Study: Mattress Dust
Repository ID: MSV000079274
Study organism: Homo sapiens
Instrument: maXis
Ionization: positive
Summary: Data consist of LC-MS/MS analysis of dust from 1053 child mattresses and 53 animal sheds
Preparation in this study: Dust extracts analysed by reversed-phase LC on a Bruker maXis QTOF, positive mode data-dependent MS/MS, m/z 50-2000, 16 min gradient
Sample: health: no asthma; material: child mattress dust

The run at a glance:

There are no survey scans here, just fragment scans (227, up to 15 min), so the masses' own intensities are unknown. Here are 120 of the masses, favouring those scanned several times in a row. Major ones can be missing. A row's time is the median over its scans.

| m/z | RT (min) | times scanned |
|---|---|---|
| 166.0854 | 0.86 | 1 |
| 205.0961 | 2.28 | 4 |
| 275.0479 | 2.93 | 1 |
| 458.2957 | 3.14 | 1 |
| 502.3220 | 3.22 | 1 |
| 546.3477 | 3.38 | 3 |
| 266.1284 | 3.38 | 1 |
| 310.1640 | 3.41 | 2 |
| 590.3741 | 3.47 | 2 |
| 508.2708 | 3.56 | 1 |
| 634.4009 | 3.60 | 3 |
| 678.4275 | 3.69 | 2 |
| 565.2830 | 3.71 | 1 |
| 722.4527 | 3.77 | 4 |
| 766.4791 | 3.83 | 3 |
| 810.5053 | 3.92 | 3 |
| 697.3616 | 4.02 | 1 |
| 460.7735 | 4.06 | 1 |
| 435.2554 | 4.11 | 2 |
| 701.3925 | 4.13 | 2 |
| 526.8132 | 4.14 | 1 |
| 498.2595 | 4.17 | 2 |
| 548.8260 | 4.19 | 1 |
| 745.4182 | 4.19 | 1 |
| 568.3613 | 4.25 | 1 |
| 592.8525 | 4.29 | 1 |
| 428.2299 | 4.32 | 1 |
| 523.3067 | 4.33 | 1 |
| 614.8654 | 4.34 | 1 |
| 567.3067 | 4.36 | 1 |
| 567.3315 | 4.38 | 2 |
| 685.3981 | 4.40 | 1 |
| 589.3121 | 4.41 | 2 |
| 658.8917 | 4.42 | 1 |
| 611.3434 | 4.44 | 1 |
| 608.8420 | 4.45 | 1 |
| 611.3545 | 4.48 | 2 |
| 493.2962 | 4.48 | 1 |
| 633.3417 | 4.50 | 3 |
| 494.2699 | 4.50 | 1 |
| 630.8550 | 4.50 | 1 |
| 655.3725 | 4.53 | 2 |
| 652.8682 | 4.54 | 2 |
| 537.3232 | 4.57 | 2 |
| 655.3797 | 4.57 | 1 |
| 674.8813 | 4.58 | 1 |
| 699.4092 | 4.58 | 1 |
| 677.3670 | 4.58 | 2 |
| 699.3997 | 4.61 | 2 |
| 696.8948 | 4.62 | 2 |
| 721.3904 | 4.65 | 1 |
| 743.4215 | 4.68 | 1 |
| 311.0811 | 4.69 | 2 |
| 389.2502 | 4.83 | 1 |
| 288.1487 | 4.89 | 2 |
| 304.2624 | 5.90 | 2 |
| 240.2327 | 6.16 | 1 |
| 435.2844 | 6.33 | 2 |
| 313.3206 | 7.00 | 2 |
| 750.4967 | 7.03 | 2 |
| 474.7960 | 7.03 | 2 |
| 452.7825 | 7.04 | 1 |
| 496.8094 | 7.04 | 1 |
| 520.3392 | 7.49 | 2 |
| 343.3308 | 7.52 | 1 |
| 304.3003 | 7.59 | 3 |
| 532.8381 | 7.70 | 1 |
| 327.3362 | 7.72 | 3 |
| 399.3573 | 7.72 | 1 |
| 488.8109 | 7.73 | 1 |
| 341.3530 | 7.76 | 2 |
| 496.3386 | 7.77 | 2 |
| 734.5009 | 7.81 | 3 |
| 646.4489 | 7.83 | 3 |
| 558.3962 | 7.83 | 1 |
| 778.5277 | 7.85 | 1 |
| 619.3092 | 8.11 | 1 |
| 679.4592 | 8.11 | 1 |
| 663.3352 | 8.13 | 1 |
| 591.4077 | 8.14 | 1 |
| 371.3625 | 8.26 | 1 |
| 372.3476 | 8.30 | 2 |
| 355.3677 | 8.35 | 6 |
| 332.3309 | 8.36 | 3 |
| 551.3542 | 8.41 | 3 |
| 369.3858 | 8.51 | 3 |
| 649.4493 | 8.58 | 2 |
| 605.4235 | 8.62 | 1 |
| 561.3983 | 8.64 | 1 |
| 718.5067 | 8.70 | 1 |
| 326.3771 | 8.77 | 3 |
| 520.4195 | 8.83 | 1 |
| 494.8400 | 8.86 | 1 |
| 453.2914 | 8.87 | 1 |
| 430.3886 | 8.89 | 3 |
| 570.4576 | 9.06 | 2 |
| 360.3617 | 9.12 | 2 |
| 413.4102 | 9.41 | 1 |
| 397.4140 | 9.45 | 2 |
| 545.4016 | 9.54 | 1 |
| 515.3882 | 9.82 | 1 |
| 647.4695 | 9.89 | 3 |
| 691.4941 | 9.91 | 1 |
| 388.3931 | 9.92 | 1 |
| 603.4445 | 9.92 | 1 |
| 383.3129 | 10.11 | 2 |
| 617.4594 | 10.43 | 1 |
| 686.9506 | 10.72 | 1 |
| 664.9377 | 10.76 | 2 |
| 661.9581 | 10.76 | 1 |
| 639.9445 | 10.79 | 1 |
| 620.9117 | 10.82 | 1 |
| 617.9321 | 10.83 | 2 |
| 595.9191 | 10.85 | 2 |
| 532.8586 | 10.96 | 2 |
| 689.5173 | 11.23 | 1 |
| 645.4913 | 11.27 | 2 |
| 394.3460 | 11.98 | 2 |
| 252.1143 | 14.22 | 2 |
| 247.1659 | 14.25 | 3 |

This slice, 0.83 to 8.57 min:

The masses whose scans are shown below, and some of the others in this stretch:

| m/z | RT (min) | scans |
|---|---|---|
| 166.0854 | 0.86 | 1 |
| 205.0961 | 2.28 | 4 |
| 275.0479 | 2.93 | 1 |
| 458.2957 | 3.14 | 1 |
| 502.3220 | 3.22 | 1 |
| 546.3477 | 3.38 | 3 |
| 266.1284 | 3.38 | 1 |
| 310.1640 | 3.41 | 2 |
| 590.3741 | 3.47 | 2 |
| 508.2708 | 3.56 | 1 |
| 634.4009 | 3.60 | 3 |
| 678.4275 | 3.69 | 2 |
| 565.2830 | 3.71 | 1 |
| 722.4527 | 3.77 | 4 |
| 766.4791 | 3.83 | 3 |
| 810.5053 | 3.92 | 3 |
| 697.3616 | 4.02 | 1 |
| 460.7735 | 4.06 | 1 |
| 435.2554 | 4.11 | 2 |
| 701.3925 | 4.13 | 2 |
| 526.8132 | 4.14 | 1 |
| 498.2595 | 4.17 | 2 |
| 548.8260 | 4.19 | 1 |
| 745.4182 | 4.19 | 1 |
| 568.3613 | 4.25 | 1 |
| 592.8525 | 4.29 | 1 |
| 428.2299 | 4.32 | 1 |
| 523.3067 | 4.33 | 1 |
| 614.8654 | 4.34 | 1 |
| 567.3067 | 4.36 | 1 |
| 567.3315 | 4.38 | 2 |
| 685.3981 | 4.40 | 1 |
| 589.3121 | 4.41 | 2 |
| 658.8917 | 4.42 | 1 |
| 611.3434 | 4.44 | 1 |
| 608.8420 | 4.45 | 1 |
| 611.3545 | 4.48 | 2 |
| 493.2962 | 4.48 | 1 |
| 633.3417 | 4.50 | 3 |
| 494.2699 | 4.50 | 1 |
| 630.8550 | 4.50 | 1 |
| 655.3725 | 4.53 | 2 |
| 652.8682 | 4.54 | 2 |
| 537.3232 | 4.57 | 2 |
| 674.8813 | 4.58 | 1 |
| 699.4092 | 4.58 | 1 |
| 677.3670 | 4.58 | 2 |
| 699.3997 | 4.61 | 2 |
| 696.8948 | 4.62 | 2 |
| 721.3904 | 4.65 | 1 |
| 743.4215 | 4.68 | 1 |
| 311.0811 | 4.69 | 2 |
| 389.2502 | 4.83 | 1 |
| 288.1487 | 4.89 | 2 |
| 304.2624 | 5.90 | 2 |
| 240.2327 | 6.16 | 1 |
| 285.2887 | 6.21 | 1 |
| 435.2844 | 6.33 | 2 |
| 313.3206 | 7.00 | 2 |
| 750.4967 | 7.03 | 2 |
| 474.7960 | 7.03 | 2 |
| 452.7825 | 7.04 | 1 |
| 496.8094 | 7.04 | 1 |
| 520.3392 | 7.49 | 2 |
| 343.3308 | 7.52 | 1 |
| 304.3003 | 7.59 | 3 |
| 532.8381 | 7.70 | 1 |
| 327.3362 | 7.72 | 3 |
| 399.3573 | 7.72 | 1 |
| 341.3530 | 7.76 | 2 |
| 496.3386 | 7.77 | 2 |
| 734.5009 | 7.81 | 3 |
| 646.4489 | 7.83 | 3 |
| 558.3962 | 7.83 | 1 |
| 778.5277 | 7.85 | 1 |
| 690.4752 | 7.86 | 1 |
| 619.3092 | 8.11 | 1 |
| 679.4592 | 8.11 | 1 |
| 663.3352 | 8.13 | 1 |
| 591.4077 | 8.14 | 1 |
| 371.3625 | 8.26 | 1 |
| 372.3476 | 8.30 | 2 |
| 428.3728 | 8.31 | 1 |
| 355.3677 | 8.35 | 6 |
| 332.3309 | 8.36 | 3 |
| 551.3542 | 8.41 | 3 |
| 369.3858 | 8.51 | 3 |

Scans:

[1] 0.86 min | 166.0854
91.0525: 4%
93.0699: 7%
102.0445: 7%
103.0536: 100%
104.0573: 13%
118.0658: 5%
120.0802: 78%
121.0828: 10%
Mass differences fit CH2O2 to 120.0802. Tentatively Phenylalanine, NC(Cc1ccccc1)C(=O)O (C9H11NO2, [M+H]+). Estimated probability 0.67.
Possible structures for C9H11NO2 [M+H]+ (probability): Phenylalanine, NC(Cc1ccccc1)C(=O)O 67% | none of these 33%

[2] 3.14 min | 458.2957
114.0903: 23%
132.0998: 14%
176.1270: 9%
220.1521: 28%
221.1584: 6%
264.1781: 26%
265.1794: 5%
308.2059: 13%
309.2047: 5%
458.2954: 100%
C20H44NO10+; most likely C20H43NO10 as [M+H]+. No structure assigned. Estimated probability 0.79.
Possible structures for C20H43NO10 [M+H]+ (probability): OCCOCCOCCOCCNCCOCCOCCOCCOCCOCCO 26% | OCCOCCOCCOCCN(CCOCCOCCO)CCOCCOCCO (in silico) 3% | OCCOCCOCCOCCN(CCOCCO)CCOCCOCCOCCO (in silico) 3% | none of these 68%

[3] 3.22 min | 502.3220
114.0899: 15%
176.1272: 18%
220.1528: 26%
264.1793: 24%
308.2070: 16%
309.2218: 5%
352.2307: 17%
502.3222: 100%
Best ion formula, uncertain: C22H48NO11+. Estimated probability 0.63.
Possible structures for C22H47NO11 [M+H]+ (probability): OCCOCCOCCOCCNCCOCCOCCOCCOCCOCCOCCO 9% | OCCOCCOCCOCCOCCNCCOCCOCCOCCOCCOCCO 7% | OCCOCCOCCOCCOCCN(CCO)CCOCCOCCOCCOCCO (in silico) 3% | OCCOCCOCCOCCN(CCOCCOCCO)CCOCCOCCOCCO (in silico) 3% | none of these 78%

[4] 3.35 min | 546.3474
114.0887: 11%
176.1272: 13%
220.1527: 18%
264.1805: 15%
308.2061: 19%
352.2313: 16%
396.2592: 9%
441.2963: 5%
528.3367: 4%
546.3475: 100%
Mass differences fit H2O to 528.3367. C24H52NO12+; most likely C24H51NO12 as [M+H]+. No structure assigned. Estimated probability 0.72.
Possible structures for C24H51NO12 [M+H]+ (probability): OCCOCCOCCOCCOCCOCCNCCOCCOCCOCCOCCOCCO 10% | OCCOCCOCCOCCNCCOCCOCCOCCOCCOCCOCCOCCO 8% | OCCOCCOCCOCCOCCNCCOCCOCCOCCOCCOCCOCCO 5% | none of these 77%

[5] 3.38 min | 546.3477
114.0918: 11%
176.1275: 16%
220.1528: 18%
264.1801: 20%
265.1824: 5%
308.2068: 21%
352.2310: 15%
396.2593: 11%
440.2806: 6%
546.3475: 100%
C24H52NO12+; most likely C24H51NO12 as [M+H]+. No structure assigned. Estimated probability 0.73.
Possible structures for C24H51NO12 [M+H]+ (probability): OCCOCCOCCOCCOCCOCCNCCOCCOCCOCCOCCOCCO 10% | OCCOCCOCCOCCNCCOCCOCCOCCOCCOCCOCCOCCO 8% | OCCOCCOCCOCCOCCNCCOCCOCCOCCOCCOCCOCCO 5% | none of these 77%

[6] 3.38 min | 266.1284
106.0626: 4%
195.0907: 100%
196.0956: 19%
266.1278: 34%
C16H16N3O+; most likely C16H15N3O as [M+H]+. No structure assigned. Estimated probability 0.73.

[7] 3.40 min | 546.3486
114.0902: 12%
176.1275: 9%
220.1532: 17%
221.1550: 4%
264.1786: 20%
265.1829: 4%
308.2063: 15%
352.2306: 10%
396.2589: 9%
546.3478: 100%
C24H52NO12+; most likely C24H51NO12 as [M+H]+. No structure assigned. Estimated probability 0.73.
Possible structures for C24H51NO12 [M+H]+ (probability): OCCOCCOCCOCCOCCOCCNCCOCCOCCOCCOCCOCCO 10% | OCCOCCOCCOCCNCCOCCOCCOCCOCCOCCOCCOCCO 8% | OCCOCCOCCOCCOCCNCCOCCOCCOCCOCCOCCOCCO 5% | none of these 77%

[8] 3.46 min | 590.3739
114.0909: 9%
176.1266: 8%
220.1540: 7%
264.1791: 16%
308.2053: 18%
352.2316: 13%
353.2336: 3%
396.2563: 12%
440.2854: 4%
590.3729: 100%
Best ion formula, uncertain: C26H56NO13+. Estimated probability 0.53.
Possible structures for C26H55NO13 [M+H]+ (probability): OCCOCCOCCOCCOCCOCCNCCOCCOCCOCCOCCOCCOCCO 6% | NCCOCCOCCOCCOCCOCCOCCOCCOCCOCCOCCOCCOCCO 5% | none of these 89%

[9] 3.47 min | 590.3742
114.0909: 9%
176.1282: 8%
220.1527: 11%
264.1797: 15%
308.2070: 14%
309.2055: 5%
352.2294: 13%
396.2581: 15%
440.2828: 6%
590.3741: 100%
Assigned product ions: 396.2581 C18H38NO8+, 308.2070 C14H30NO6+, 264.1797 C12H26NO5+. Best ion formula, uncertain: C26H56NO13+. Estimated probability 0.53.
Possible structures for C26H55NO13 [M+H]+ (probability): OCCOCCOCCOCCOCCOCCNCCOCCOCCOCCOCCOCCOCCO 6% | NCCOCCOCCOCCOCCOCCOCCOCCOCCOCCOCCOCCOCCO 5% | none of these 89%

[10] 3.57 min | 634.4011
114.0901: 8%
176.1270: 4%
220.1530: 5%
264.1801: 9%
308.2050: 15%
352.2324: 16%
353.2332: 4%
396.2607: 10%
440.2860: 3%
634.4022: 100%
Best ion formula, uncertain: C28H60NO14+. Estimated probability 0.59.
Possible structures for C28H59NO14 [M+H]+ (probability): NCCOCCOCCOCCOCCOCCOCCOCCOCCOCCOCCOCCOCCOCCO 6% | OCCOCCOCCOCCOCCOCCOCCNCCOCCOCCOCCOCCOCCOCCO 6% | OCCOCCOCCOCCOCCOCCNCCOCCOCCOCCOCCOCCOCCOCCO 5% | none of these 83%

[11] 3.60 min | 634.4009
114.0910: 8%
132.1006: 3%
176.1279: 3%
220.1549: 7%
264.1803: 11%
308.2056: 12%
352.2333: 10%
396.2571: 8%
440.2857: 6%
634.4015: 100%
Assigned ions: 352.2333 C16H34NO7+, 308.2056 C14H30NO6+, 264.1803 C12H26NO5+. Best ion formula, uncertain: C28H60NO14+. Estimated probability 0.59.
Possible structures for C28H59NO14 [M+H]+ (probability): NCCOCCOCCOCCOCCOCCOCCOCCOCCOCCOCCOCCOCCOCCO 6% | OCCOCCOCCOCCOCCOCCOCCNCCOCCOCCOCCOCCOCCOCCO 6% | OCCOCCOCCOCCOCCOCCNCCOCCOCCOCCOCCOCCOCCOCCO 5% | none of these 83%

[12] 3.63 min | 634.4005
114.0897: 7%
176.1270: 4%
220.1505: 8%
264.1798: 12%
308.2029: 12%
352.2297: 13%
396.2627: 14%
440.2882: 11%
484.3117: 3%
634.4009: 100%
Fragment formulas: 396.2627 C18H38NO8+, 352.2297 C16H34NO7+, 264.1798 C12H26NO5+. Best ion formula, uncertain: C28H60NO14+. Estimated probability 0.59.
Possible structures for C28H59NO14 [M+H]+ (probability): NCCOCCOCCOCCOCCOCCOCCOCCOCCOCCOCCOCCOCCOCCO 6% | OCCOCCOCCOCCOCCOCCOCCNCCOCCOCCOCCOCCOCCOCCO 6% | OCCOCCOCCOCCOCCOCCNCCOCCOCCOCCOCCOCCOCCOCCO 5% | none of these 83%

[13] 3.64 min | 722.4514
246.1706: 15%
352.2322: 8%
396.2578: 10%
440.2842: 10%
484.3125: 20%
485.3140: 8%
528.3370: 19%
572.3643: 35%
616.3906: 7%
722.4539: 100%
Candidate ion formulas, none certain: C39H64NO11+ 0.09.

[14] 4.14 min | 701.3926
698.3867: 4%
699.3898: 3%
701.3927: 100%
Composition C30H62NaO16+; not identified further. This ion alone may not settle the call.

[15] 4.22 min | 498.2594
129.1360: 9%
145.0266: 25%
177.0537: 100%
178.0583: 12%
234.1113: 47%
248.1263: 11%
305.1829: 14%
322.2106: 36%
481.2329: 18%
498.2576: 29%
Composition C27H36N3O6+; not identified further. Estimated probability 1.00.

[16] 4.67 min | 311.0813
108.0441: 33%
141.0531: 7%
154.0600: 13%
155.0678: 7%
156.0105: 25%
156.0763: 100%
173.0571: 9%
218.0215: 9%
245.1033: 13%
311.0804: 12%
Peaks explained: 245.1033 C12H13N4O2+, 173.0571 C6H9N2O4+, 156.0763 C6H10N3O2+, 156.0105 C6H6NO2S+, 154.0600 C6H8N3O2+, 108.0441 C6H6NO+. Likely Sulfadimethoxine, COc1cc(NS(=O)(=O)c2ccc(N)cc2)nc(OC)n1 (C12H14N4O4S, [M+H]+). Estimated probability 0.78.
Possible structures for C12H14N4O4S [M+H]+ (probability): Sulfadimethoxine, COc1cc(NS(=O)(=O)c2ccc(N)cc2)nc(OC)n1 78% | sulphamoprine, COc1cc(OC)nc(NS(=O)(=O)c2ccc(N)cc2)n1 9% | Sulfadoxine, COc1ncnc(NS(=O)(=O)c2ccc(N)cc2)c1OC 5% | none of these 8%

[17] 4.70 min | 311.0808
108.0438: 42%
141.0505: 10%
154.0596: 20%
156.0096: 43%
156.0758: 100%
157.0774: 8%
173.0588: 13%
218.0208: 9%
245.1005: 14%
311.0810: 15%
Likely Sulfadimethoxine, COc1cc(NS(=O)(=O)c2ccc(N)cc2)nc(OC)n1 (C12H14N4O4S, [M+H]+). Estimated probability 0.78. Class: Benzene and substituted derivatives.
Possible structures for C12H14N4O4S [M+H]+ (probability): Sulfadimethoxine, COc1cc(NS(=O)(=O)c2ccc(N)cc2)nc(OC)n1 78% | sulphamoprine, COc1cc(OC)nc(NS(=O)(=O)c2ccc(N)cc2)n1 9% | Sulfadoxine, COc1ncnc(NS(=O)(=O)c2ccc(N)cc2)c1OC 5% | none of these 8%

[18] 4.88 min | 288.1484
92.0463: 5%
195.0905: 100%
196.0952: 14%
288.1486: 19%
Tentatively Triphenylguanidine, c1ccc(N=C(Nc2ccccc2)Nc2ccccc2)cc1 (C19H17N3, [M+H]+). Estimated probability 0.65.
Possible structures for C19H17N3 [M+H]+ (probability): Triphenylguanidine, c1ccc(N=C(Nc2ccccc2)Nc2ccccc2)cc1 65% | none of these 35%

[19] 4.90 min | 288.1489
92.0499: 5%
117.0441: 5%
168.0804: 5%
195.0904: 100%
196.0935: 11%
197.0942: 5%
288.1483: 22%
Fragments: 195.0904 C13H11N2+, 168.0804 C12H10N+. Tentatively Triphenylguanidine, c1ccc(N=C(Nc2ccccc2)Nc2ccccc2)cc1 (C19H17N3, [M+H]+). Estimated probability 0.64. Class: Benzene and substituted derivatives.
Possible structures for C19H17N3 [M+H]+ (probability): Triphenylguanidine, c1ccc(N=C(Nc2ccccc2)Nc2ccccc2)cc1 64% | none of these 36%

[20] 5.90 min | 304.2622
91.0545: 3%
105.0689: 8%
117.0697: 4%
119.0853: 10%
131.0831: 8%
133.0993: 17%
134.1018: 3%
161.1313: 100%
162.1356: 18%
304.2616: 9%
Composition C20H34NO+; not identified further. Estimated probability 1.00.

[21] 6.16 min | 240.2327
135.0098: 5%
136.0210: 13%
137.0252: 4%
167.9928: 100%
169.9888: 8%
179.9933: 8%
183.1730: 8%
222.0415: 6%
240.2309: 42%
Best ion formula, uncertain: C15H30NO+. A better scan would help confirm this. Some main peaks are unassigned, so the spectrum may be mixed.

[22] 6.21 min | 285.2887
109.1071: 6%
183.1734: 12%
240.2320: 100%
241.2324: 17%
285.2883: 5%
Mass differences fit C2H7N to 240.2320. Likely N-[3-(Dimethylamino)propyl]dodecanamide, CCCCCCCCCCCC(=O)NCCCN(C)C or a close isomer (C17H36N2O, [M+H]+). Estimated probability 0.90. Class: Fatty Acyls.

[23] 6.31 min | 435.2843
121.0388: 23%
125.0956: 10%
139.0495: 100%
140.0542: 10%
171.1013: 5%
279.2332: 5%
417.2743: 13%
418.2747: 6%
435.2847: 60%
Mass differences fit H2O to 417.2743. Assigned product ions: 417.2743 C24H37N2O4+, 139.0495 C6H7N2O2+, 121.0388 C6H5N2O+. C24H39N2O5+; most likely C24H38N2O5 as [M+H]+. No structure assigned. Estimated probability 0.83.
Possible structures for C24H38N2O5 [M+H]+ (probability): O=C(O)CCCCCCCCCCCCCCCCC(=O)Nc1ncccc1C(=O)O (in silico) 11% | none of these 89%

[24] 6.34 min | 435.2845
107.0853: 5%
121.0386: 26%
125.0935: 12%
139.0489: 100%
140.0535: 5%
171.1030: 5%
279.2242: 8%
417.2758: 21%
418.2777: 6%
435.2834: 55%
Mass differences fit H2O to 417.2758. C24H39N2O5+; most likely C24H38N2O5 as [M+H]+. No structure assigned. Estimated probability 0.83.
Possible structures for C24H38N2O5 [M+H]+ (probability): O=C(O)CCCCCCCCCCCCCCCCC(=O)Nc1ncccc1C(=O)O (in silico) 11% | none of these 89%

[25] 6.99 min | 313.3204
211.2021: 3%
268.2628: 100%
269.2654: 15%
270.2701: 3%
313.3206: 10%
Mass differences fit C2H7N to 268.2628. Likely N-[3-(dimethylamino)propyl]tetradecanamide, CCCCCCCCCCCCCC(=O)NCCCN(C)C or a close isomer (C19H40N2O, [M+H]+). Estimated probability 0.81.

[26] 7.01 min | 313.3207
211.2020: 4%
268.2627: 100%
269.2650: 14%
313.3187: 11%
Mass differences fit C2H7N to 268.2627. Likely N-[3-(dimethylamino)propyl]tetradecanamide, CCCCCCCCCCCCCC(=O)NCCCN(C)C or a close isomer (C19H40N2O, [M+H]+). Estimated probability 0.81. Class: Fatty Acyls.

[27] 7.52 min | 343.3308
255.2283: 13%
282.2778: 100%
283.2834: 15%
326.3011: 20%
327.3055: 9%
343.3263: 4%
Best ion formula, uncertain: C20H43N2O2+. This ion alone may not settle the call. Estimated probability 0.50.

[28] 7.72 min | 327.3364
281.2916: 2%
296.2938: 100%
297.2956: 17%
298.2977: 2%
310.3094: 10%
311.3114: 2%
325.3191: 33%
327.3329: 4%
C20H43N2O+; most likely C20H42N2O as [M+H]+. No structure assigned. Estimated probability 0.99.
Possible structures for C20H42N2O [M+H]+ (probability): N-[3-(methylamino)propyl]hexadecanamide, CCCCCCCCCCCCCCCC(=O)NCCCNC 45% | none of these 55%

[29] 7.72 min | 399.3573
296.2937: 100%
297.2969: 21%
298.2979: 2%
Likely pendecamaine, CCCCCCCCCCCCCCCC(=O)NCCC[N+](C)(C)CC(=O)[O-] or a close isomer (C23H46N2O3, [M+H]+). Estimated probability 0.80. Class: Carboxylic acids and derivatives.

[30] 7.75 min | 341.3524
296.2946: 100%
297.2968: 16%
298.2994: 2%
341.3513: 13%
Mass differences fit C2H7N to 296.2946. Likely N-[3-(dimethylamino)propyl]hexadecanamide, CCCCCCCCCCCCCCCC(=O)NCCCN(C)C or a close isomer (C21H44N2O, [M+H]+). Estimated probability 0.74. Class: Fatty Acyls.

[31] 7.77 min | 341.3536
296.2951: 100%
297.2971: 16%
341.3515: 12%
Mass differences fit C2H7N to 296.2951. Likely N-[3-(dimethylamino)propyl]hexadecanamide, CCCCCCCCCCCCCCCC(=O)NCCCN(C)C or a close isomer (C21H44N2O, [M+H]+). Estimated probability 0.74. Class: Fatty Acyls.

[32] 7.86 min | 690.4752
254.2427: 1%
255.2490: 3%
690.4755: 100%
Best ion formula, uncertain: C34H69NNaO11+. This ion alone may not settle the call.

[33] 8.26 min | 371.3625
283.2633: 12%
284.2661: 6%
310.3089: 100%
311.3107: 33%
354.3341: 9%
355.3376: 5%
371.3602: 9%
C22H47N2O2+; most likely C22H46N2O2 as [M+H]+. No structure assigned. Estimated probability 0.99.

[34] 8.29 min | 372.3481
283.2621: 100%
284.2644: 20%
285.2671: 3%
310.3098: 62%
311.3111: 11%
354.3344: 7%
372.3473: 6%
Assigned ions: 354.3344 C22H44NO2+, 310.3098 C20H40NO+, 283.2621 C18H35O2+. C22H46NO3+; most likely C22H45NO3 as [M+H]+. No structure assigned. Estimated probability 0.82.
Possible structures for C22H46NO3 [M]+ (probability): 2-hexadecanoyloxyethyl-(2-hydroxyethyl)-dimethylazanium, CCCCCCCCCCCCCCCC(=O)OCC[N+](C)(C)CCO 11% | none of these 89%

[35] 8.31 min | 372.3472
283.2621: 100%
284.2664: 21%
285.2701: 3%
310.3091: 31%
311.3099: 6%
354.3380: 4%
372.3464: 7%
Fragments: 354.3380 C22H44NO2+, 310.3091 C20H40NO+, 283.2621 C18H35O2+. C22H46NO3+; most likely C22H45NO3 as [M+H]+. No structure assigned. Estimated probability 0.82.
Possible structures for C22H46NO3 [M]+ (probability): 2-hexadecanoyloxyethyl-(2-hydroxyethyl)-dimethylazanium, CCCCCCCCCCCCCCCC(=O)OCC[N+](C)(C)CCO 11% | none of these 89%

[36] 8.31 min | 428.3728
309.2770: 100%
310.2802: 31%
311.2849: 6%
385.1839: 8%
[M]+ of C25H50NO4; a weak lead is CCCCCCCCC=CCCCCCCCC(=O)OCC[N+](C)(CCO)CCO or something close to it. Estimated probability 0.59.

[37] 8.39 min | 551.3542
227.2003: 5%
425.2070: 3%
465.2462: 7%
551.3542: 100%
Best ion formula, uncertain: C31H51O8+. A better scan would help confirm this. Estimated probability 0.80.

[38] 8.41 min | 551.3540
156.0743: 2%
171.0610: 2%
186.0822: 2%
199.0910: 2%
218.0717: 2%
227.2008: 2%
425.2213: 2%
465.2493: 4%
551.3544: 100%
C29H52NaO8+; most likely C29H52O8 as [M+Na]+. No structure assigned. A better scan would help confirm this. Estimated probability 0.89.
Possible structures for C29H52O8 [M+Na]+ (probability): CCCCCCC(C)(C)c1ccc(OCCOCCOCCOCCOCCOCCOCCO)cc1 39% | CCC(C)(C)CC(C)(C)c1ccc(OCCOCCOCCOCCOCCOCCOCCO)cc1 (in silico) 3% | none of these 58%

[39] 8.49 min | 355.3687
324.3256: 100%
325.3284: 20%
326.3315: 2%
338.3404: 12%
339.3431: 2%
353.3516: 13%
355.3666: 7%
Fragments: 338.3404 C22H44NO+, 324.3256 C21H42NO+. C22H47N2O+; most likely C22H46N2O as [M+H]+. No structure assigned. Estimated probability 0.97.
Possible structures for C22H46N2O [M+H]+ (probability): N-[3-(methylamino)propyl]octadecanamide, CCCCCCCCCCCCCCCCCC(=O)NCCCNC 13% | CCCCCCCCCCCCCCCCCC(=O)N(C)CCCN (in silico) 3% | none of these 84%

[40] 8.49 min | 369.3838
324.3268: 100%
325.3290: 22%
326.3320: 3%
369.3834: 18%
Mass differences fit C2H7N to 324.3268. Likely Stearamidopropyl dimethylamine, CCCCCCCCCCCCCCCCCC(=O)NCCCN(C)C or a close isomer (C23H48N2O, [M+H]+). Estimated probability 0.80. Class: Fatty Acyls.

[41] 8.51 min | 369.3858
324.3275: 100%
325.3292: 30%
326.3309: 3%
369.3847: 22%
Mass differences fit C2H7N to 324.3275. Likely Stearamidopropyl dimethylamine, CCCCCCCCCCCCCCCCCC(=O)NCCCN(C)C or a close isomer (C23H48N2O, [M+H]+). Estimated probability 0.80. Class: Fatty Acyls.

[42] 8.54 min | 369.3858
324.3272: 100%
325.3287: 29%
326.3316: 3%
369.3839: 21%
Mass differences fit C2H7N to 324.3272. Likely Stearamidopropyl dimethylamine, CCCCCCCCCCCCCCCCCC(=O)NCCCN(C)C or a close isomer (C23H48N2O, [M+H]+). Estimated probability 0.80. Class: Fatty Acyls.

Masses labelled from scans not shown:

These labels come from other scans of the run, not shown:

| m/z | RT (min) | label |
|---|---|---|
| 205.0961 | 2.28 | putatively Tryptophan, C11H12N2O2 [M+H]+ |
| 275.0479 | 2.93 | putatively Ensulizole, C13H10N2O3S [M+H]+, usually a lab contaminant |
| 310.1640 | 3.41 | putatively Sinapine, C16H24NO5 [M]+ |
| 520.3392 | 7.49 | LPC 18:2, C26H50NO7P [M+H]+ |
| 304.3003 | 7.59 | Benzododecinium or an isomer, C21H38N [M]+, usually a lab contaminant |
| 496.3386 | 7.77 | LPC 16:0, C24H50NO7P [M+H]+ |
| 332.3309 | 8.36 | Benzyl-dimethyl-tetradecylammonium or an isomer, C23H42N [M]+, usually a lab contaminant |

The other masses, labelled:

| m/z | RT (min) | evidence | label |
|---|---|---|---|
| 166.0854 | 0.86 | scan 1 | tentatively Phenylalanine, C9H11NO2 [M+H]+ |
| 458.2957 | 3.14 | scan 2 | probably C20H43NO10 [M+H]+, in a PEG-type series, so probably a contaminant |
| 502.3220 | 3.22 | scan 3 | tentatively C22H48NO11+, in a PEG-type series, so probably a contaminant |
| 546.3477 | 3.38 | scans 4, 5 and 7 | probably C24H51NO12 [M+H]+, in a PEG-type series, so probably a contaminant |
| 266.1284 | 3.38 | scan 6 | probably C16H15N3O [M+H]+ |
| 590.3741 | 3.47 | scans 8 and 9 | tentatively C26H56NO13+, in a PEG-type series, so probably a contaminant |
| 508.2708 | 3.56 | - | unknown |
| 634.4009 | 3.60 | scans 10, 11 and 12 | tentatively C28H60NO14+, in a PEG-type series, so probably a contaminant |
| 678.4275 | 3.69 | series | probably an ethoxylated polymer, in a series 44.026 Da apart in neutral mass |
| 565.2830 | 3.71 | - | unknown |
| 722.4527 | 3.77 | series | probably an ethoxylated polymer, in a series 44.026 Da apart in neutral mass |
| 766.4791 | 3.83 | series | probably an ethoxylated polymer, in a series 44.026 Da apart in neutral mass |
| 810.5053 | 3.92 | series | probably an ethoxylated polymer, in a series 44.026 Da apart in neutral mass |
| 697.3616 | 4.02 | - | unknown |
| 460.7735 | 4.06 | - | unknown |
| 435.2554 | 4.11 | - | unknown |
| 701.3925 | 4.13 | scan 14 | probably C30H62NaO16+ |
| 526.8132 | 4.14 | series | probably an ethoxylated polymer, in a series 44.026 Da apart in neutral mass |
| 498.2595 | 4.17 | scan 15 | C27H36N3O6+ |
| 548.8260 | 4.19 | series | probably an ethoxylated polymer, in a series 44.026 Da apart in neutral mass |
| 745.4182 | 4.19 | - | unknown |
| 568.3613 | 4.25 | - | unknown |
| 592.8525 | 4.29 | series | probably an ethoxylated polymer, in a series 44.026 Da apart in neutral mass |
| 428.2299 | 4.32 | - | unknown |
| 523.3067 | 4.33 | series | probably an ethoxylated polymer, in a series 44.026 Da apart in neutral mass |
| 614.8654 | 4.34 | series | probably an ethoxylated polymer, in a series 44.026 Da apart in neutral mass |
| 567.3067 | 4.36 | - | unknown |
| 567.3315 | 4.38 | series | probably an ethoxylated polymer, in a series 44.026 Da apart in neutral mass |
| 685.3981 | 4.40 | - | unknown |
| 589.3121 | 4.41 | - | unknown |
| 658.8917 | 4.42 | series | probably an ethoxylated polymer, in a series 44.026 Da apart in neutral mass |
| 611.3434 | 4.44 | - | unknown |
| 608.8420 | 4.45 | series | probably an ethoxylated polymer, in a series 44.026 Da apart in neutral mass |
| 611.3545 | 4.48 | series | probably an ethoxylated polymer, in a series 44.026 Da apart in neutral mass |
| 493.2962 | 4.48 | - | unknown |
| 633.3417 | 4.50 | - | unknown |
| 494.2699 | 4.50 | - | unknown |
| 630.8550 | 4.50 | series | probably an ethoxylated polymer, in a series 44.026 Da apart in neutral mass |
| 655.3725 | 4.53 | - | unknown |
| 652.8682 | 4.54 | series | probably an ethoxylated polymer, in a series 44.026 Da apart in neutral mass |
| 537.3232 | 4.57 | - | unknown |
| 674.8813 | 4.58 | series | probably an ethoxylated polymer, in a series 44.026 Da apart in neutral mass |
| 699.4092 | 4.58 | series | probably an ethoxylated polymer, in a series 44.026 Da apart in neutral mass |
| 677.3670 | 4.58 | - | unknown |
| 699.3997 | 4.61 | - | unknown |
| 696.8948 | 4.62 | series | probably an ethoxylated polymer, in a series 44.026 Da apart in neutral mass |
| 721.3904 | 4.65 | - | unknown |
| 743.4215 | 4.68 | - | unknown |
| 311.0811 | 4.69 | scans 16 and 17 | likely Sulfadimethoxine, C12H14N4O4S [M+H]+, often an added standard |
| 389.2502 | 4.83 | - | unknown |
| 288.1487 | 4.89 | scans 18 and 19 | tentatively Triphenylguanidine, C19H17N3 [M+H]+, usually a lab contaminant |
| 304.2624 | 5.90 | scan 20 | C20H34NO+ |
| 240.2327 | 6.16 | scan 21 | tentatively C15H30NO+ (the spectrum may be mixed) |
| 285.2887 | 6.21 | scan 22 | likely N-[3-(Dimethylamino)propyl]dodecanamide or an isomer, C17H36N2O [M+H]+, usually a lab contaminant |
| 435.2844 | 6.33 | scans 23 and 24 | probably C24H38N2O5 [M+H]+ |
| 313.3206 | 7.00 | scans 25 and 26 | likely N-[3-(dimethylamino)propyl]tetradecanamide or an isomer, C19H40N2O [M+H]+, usually a lab contaminant |
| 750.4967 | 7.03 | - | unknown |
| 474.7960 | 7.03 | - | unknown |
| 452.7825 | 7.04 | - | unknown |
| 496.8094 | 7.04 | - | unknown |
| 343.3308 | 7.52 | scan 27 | tentatively C20H43N2O2+ |
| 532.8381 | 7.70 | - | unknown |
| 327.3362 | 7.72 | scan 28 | probably C20H42N2O [M+H]+ |
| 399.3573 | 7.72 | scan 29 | likely pendecamaine or an isomer, C23H46N2O3 [M+H]+, usually a lab contaminant |
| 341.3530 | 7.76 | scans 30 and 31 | likely N-[3-(dimethylamino)propyl]hexadecanamide or an isomer, C21H44N2O [M+H]+, usually a lab contaminant |
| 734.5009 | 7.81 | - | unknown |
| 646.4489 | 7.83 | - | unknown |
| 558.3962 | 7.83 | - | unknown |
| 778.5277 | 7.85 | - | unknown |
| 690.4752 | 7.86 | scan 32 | tentatively C34H69NNaO11+ |
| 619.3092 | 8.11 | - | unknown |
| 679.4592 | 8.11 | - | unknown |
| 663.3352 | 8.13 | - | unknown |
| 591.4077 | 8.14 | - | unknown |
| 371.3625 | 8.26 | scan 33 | probably C22H46N2O2 [M+H]+ |
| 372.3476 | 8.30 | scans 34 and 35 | probably C22H45NO3 [M+H]+ |
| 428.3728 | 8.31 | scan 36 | tentatively CCCCCCCCC=CCCCCCCCC(=O)OCC[N+](C)(CCO)CCO or an isomer, C25H50NO4 [M]+, usually a lab contaminant |
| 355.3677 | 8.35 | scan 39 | probably C22H46N2O [M+H]+ |
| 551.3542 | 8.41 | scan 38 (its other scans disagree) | probably C29H52O8 [M+Na]+ |
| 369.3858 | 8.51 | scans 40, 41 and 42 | likely Stearamidopropyl dimethylamine or an isomer, C23H48N2O [M+H]+, usually a lab contaminant |